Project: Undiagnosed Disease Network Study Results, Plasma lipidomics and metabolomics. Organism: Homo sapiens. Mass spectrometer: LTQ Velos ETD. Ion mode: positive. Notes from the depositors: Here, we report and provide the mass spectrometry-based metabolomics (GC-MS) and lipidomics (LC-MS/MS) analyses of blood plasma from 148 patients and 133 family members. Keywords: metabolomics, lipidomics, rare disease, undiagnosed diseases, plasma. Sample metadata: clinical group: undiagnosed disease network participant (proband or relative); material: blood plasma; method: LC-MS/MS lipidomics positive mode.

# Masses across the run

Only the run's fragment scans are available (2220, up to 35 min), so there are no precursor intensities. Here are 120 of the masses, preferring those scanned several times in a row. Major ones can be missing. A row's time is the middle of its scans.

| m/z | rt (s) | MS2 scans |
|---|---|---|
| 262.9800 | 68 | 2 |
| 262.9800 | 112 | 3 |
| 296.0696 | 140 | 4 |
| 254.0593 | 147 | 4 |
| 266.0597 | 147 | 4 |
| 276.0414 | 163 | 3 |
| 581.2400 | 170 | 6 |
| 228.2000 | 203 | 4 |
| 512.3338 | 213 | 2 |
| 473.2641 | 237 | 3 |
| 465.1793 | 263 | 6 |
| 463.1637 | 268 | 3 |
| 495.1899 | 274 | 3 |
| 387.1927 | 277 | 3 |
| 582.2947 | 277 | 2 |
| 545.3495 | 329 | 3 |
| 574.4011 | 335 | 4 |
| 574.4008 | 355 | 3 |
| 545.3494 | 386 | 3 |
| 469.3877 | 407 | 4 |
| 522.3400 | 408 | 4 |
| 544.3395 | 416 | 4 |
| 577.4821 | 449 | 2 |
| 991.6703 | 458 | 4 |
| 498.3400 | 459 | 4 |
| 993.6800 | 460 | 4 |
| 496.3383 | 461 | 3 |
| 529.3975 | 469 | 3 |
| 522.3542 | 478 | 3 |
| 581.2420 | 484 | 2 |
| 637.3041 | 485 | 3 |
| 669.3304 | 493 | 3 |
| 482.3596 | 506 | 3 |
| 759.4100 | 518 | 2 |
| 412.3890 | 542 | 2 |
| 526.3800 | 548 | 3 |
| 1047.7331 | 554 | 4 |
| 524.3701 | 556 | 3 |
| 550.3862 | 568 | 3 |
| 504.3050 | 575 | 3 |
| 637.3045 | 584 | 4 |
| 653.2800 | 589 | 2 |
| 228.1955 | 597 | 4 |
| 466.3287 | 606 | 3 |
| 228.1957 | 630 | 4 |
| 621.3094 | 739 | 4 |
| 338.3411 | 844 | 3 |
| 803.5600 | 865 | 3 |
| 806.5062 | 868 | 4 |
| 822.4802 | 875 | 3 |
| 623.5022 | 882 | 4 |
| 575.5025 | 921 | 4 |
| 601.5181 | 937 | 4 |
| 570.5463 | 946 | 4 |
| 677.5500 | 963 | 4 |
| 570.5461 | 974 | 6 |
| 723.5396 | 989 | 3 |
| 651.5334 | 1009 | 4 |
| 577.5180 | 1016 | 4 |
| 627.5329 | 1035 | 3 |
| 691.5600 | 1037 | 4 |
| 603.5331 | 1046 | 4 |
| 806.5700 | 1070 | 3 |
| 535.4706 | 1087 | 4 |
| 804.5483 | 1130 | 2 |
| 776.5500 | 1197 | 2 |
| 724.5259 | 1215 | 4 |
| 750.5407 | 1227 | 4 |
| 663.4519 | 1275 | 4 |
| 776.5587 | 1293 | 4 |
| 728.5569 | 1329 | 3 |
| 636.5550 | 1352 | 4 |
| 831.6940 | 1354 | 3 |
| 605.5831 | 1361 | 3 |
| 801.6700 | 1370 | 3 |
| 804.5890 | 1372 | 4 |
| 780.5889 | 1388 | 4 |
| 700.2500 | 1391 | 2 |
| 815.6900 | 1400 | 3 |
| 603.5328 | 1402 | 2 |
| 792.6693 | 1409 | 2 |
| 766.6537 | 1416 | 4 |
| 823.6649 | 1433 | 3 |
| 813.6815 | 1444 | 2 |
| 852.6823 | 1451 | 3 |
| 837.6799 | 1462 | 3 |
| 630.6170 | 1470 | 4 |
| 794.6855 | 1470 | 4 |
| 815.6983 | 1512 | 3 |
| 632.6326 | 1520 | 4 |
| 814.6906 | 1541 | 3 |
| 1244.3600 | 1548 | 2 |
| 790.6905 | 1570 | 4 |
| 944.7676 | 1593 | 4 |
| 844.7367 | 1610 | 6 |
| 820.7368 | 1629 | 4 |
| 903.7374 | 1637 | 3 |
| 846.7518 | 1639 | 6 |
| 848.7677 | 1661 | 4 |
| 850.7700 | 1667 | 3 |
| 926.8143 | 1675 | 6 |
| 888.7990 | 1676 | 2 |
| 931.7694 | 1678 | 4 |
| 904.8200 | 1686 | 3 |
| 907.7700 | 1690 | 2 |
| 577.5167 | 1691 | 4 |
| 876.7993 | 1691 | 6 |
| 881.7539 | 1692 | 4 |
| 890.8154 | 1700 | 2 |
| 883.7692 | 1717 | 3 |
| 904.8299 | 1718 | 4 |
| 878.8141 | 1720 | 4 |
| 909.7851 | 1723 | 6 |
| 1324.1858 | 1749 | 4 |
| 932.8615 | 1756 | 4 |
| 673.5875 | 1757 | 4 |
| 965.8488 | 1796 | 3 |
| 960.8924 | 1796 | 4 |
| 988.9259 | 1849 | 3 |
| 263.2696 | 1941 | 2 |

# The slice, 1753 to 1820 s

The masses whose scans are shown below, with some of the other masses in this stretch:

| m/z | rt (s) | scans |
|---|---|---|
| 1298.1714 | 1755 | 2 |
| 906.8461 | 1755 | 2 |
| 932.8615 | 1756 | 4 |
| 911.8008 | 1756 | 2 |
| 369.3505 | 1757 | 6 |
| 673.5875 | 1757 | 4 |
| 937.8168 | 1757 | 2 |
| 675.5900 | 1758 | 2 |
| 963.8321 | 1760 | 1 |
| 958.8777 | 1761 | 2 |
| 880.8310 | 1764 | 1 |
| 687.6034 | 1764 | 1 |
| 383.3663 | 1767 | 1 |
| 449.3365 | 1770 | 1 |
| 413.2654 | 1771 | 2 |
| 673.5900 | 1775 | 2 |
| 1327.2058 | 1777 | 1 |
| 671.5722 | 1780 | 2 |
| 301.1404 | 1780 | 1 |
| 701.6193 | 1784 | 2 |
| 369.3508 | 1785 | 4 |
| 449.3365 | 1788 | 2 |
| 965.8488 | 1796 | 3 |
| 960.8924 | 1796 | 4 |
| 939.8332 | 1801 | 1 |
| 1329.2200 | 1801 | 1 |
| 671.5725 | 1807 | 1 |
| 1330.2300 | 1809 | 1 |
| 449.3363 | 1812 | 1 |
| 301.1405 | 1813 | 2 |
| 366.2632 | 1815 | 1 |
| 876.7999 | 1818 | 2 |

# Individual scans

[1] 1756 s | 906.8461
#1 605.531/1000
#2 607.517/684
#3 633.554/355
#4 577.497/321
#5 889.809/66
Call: Tentative composition C57H112NO6+. Much of the strong signal is not assigned to this ion.

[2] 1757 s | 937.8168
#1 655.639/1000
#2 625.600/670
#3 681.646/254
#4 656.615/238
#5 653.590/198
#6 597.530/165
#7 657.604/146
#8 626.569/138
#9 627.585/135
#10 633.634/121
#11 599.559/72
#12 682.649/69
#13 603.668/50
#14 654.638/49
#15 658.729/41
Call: Tentative composition C59H110NaO6+. A better scan would help confirm this.

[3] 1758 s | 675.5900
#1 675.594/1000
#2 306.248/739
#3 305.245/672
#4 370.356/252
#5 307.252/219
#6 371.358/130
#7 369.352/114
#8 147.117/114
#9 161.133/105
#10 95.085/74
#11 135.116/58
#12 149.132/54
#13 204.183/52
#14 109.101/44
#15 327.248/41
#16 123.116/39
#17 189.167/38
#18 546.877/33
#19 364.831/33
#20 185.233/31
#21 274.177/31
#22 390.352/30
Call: By mass alone: 161.133 C12H17+, 149.132 C11H17+, 147.117 C11H15+, 123.116 C9H15+, 109.101 C8H13+, 95.085 C7H11+.

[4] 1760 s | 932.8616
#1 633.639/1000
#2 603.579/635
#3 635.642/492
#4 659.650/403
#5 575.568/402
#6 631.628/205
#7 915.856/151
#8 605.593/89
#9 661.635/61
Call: Tentative composition C59H114NO6+.

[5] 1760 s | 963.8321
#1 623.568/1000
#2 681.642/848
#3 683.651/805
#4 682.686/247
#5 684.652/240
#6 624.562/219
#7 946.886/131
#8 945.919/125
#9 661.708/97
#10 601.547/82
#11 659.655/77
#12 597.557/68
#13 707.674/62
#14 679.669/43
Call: The ion is C61H112NaO6+. A better scan would help confirm this.

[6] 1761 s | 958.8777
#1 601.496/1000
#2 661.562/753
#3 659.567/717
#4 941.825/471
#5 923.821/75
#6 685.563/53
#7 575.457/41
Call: Tentative composition C61H116NO6+. Much of the strong signal is not assigned to this ion.

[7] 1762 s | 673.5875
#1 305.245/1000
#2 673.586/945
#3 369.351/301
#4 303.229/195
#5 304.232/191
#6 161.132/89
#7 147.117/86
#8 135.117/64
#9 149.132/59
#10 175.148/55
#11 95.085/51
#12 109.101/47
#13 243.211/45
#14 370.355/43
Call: Tentatively the lipid CE 18:1 (C45H78O2, [M+Na]+).
Assigned peaks: 673.586: C45H78NaO2+ precursor; 369.351: C27H45+; 305.245: C18H34NaO2+; 303.229: C18H32NaO2+; 243.211: C18H27+; 175.148: C13H19+; 161.132: C12H17+; 149.132: C11H17+; 147.117: C11H15+; 135.117: C10H15+; 109.101: C8H13+; 95.085: C7H11+

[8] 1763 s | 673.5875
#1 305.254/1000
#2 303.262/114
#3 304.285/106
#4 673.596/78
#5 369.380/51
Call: The ion is C45H78NaO2+. Another ion of the same compound would help confirm this. Much of the strong signal is not assigned to this ion.

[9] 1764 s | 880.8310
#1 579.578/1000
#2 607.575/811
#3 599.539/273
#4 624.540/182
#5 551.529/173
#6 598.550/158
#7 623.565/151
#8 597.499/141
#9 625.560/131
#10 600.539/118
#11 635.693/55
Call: Tentative composition C55H110NO6+.

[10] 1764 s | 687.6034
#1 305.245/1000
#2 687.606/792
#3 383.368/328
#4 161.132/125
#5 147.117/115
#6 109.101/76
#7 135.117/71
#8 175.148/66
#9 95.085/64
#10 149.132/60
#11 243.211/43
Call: Likely SE 28:1/18:1, CCCCCCCCC=CCCCCCCCC(=O)OC1CCC2(C)C(=CCC3C2CCC2(C)C(C(C)CCC(C)C(C)C)CCC32)C1 or a close isomer (C46H80O2, [M+Na]+). Likely class: Steroids and steroid derivatives.
Possible structures for C46H80O2 [M+Na]+ (probability): 0.30 SE 28:1/18:1, CCCCCCCCC=CCCCCCCCC(=O)OC1CCC2(C)C(=CCC3C2CCC2(C)C(C(C)CCC(C)C(C)C)CCC32)C1; 0.03 CCCCCCCCC=CCCCCCCCC(=O)OC1CCC2(C)C(=CCC3C2CCC2(C)C(C(C)CCCC(C)CC)CCC32)C1; 0.67 something else
Assigned peaks: 687.606: C46H80NaO2+ precursor; 383.368: C28H47+; 305.245: C18H34NaO2+; 243.211: C18H27+; 175.148: C13H19+; 161.132: C12H17+; 149.132: C11H17+; 147.117: C11H15+; 135.117: C10H15+; 109.101: C8H13+; 95.085: C7H11+

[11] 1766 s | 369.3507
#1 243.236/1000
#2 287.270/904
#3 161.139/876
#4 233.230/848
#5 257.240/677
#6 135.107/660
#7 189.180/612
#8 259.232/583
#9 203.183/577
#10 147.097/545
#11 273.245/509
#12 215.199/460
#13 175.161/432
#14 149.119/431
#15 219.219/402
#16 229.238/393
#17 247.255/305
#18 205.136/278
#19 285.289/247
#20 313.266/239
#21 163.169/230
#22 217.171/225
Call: Tentative composition C27H45+. A better scan would help confirm this. Much of the strong signal is not assigned to this ion.

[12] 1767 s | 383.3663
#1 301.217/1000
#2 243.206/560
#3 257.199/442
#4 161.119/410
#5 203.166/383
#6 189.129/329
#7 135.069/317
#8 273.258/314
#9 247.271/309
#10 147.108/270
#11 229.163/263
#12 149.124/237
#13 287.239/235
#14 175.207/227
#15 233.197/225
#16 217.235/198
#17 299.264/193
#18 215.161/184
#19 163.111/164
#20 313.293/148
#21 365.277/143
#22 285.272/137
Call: The ion is C28H47+. A better scan would help confirm this. Much of the strong signal is not assigned to this ion.

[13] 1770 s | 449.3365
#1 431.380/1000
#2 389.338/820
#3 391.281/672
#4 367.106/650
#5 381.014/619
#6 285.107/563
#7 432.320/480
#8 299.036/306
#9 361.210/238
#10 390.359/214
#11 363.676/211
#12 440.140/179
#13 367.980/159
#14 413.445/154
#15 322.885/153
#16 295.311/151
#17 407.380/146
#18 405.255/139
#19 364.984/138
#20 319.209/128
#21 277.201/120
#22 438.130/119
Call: Tentative composition C26H45N2O4+. A better scan would help confirm this. Much of the strong signal is not assigned to this ion.

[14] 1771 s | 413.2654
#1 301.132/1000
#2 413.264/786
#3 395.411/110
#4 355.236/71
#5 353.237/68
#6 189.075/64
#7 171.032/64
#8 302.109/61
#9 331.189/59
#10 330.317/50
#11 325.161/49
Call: Tentative composition C24H38NaO4+. A better scan would help confirm this. Much of the strong signal is not assigned to this ion.

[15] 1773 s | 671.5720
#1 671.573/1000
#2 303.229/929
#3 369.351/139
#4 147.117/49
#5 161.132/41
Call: Tentatively the lipid CE 18:2 (C45H76O2, [M+Na]+).
Assigned peaks: 671.573: C45H76NaO2+ precursor; 369.351: C27H45+; 303.229: C18H32NaO2+; 161.132: C12H17+; 147.117: C11H15+

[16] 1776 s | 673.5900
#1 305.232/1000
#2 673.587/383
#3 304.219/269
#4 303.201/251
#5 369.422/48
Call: The ion is C45H78NaO2+. A better scan would help confirm this. Much of the strong signal is not assigned to this ion.

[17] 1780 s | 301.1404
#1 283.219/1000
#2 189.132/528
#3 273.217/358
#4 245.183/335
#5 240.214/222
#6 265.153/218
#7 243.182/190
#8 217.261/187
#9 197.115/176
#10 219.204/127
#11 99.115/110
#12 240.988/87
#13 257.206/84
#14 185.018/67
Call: Tentative composition C16H22NaO4+. A better scan would help confirm this. Much of the strong signal is not assigned to this ion.

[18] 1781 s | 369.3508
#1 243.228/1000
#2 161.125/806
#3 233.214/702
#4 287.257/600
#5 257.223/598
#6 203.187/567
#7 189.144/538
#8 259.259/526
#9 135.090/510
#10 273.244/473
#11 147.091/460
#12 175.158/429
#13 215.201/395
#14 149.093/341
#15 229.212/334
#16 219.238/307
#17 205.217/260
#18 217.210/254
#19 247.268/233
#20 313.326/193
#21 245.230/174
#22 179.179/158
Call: The ion is C27H45+. A better scan would help confirm this. Much of the strong signal is not assigned to this ion.

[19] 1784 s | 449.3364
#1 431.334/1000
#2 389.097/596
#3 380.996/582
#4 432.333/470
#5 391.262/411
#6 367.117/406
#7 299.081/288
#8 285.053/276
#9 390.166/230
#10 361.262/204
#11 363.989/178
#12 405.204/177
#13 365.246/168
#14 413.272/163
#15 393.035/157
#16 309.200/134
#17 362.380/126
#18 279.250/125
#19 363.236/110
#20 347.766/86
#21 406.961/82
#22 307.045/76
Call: Tentative composition C26H45N2O4+. Much of the strong signal is not assigned to this ion.

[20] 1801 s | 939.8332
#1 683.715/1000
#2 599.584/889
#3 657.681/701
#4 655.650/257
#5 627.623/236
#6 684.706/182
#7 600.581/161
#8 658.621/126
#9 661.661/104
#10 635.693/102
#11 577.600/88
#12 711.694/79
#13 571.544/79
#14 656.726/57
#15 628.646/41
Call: Tentative composition C61H111O6+. A better scan would help confirm this.

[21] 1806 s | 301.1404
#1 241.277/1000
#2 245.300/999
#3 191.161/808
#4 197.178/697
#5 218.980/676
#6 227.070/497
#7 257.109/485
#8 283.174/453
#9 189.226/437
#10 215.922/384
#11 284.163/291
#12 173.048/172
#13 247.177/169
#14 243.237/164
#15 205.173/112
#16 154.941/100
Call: Tentative composition C16H22NaO4+. A better scan would help confirm this. Much of the strong signal is not assigned to this ion.

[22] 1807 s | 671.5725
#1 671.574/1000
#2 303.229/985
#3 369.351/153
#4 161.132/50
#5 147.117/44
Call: Tentatively the lipid CE 18:2 (C45H76O2, [M+Na]+).
Assigned peaks: 671.574: C45H76NaO2+ precursor; 369.351: C27H45+; 303.229: C18H32NaO2+; 161.132: C12H17+; 147.117: C11H15+

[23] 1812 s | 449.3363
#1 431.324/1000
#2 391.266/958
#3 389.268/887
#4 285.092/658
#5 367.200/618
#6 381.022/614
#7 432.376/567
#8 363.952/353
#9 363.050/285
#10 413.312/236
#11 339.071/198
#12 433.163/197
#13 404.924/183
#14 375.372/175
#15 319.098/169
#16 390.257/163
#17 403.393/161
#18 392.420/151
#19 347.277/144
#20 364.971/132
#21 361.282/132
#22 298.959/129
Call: Tentative composition C26H45N2O4+. Much of the strong signal is not assigned to this ion.

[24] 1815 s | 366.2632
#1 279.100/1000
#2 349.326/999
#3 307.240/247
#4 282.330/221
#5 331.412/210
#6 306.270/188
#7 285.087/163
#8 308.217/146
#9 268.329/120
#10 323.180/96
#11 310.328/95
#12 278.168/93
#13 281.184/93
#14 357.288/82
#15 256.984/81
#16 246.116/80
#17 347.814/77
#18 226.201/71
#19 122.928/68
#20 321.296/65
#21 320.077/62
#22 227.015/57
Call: Tentative composition C21H36NO4+. A better scan would help confirm this. Much of the strong signal is not assigned to this ion.

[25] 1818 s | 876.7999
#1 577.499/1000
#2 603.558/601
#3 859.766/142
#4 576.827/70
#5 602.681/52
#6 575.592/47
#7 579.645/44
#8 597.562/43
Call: The ion is C55H106NO6+. A better scan would help confirm this. Much of the strong signal is not assigned to this ion.

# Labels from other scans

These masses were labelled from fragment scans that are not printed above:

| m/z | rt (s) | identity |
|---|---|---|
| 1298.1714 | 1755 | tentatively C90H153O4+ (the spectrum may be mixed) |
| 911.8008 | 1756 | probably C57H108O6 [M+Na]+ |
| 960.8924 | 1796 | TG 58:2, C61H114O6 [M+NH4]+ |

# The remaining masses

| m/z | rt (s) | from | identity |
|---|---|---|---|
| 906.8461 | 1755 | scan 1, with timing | probably [M+NH4]+ of the molecule that gives 911.8008 (C57H108O6) |
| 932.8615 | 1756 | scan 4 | tentatively C59H114NO6+ |
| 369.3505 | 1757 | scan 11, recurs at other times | tentatively C27H45+ (the spectrum may be mixed) (perhaps background, or a peak's tail) |
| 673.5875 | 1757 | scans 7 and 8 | tentatively CE 18:1, C45H78O2 [M+Na]+ |
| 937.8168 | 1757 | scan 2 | tentatively C59H110NaO6+ |
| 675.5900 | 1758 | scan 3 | unknown |
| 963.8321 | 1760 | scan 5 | probably C61H112NaO6+ |
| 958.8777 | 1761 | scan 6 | tentatively C61H116NO6+ (the spectrum may be mixed) |
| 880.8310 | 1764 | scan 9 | tentatively C55H110NO6+ |
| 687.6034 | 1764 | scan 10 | likely SE 28:1/18:1 or an isomer, C46H80O2 [M+Na]+ |
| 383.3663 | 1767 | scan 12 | probably C28H47+ (the spectrum may be mixed) |
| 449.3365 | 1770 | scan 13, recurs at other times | tentatively C26H45N2O4+ (the spectrum may be mixed) (perhaps background, or a peak's tail) |
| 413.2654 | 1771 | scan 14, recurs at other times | tentatively C24H38NaO4+ (the spectrum may be mixed) (perhaps background, or a peak's tail) |
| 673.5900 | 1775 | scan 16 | probably C45H78NaO2+ (the spectrum may be mixed) |
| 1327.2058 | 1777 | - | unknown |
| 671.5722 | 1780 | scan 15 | tentatively CE 18:2, C45H76O2 [M+Na]+ |
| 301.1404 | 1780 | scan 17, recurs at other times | tentatively C16H22NaO4+ (the spectrum may be mixed) (perhaps background, or a peak's tail) |
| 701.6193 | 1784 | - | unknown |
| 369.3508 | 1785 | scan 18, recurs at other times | probably C27H45+ (the spectrum may be mixed) (perhaps background, or a peak's tail) |
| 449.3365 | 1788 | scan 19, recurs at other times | tentatively C26H45N2O4+ (the spectrum may be mixed) (perhaps background, or a peak's tail) |
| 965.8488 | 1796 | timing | probably [M+Na]+ of the molecule that gives 960.8924 (TG 58:2) |
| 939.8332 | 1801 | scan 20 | tentatively C61H111O6+ |
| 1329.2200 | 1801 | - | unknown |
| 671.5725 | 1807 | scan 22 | tentatively CE 18:2, C45H76O2 [M+Na]+ |
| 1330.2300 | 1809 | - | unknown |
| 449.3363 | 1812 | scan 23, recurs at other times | tentatively C26H45N2O4+ (the spectrum may be mixed) (perhaps background, or a peak's tail) |
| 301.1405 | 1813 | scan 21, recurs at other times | tentatively C16H22NaO4+ (the spectrum may be mixed) (perhaps background, or a peak's tail) |
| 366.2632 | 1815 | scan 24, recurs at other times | tentatively C21H36NO4+ (the spectrum may be mixed) (perhaps background, or a peak's tail) |
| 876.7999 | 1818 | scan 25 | probably C55H106NO6+ (the spectrum may be mixed) |

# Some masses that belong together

- At 1756 s, 2 masses probably come from one molecule, C57H108O6: 911.8008 [M+Na]+ and 906.8461 [M+NH4]+.
- At 1796 s, 2 masses probably come from one molecule, TG 58:2 (C61H114O6): 960.8924 [M+NH4]+ and 965.8488 [M+Na]+.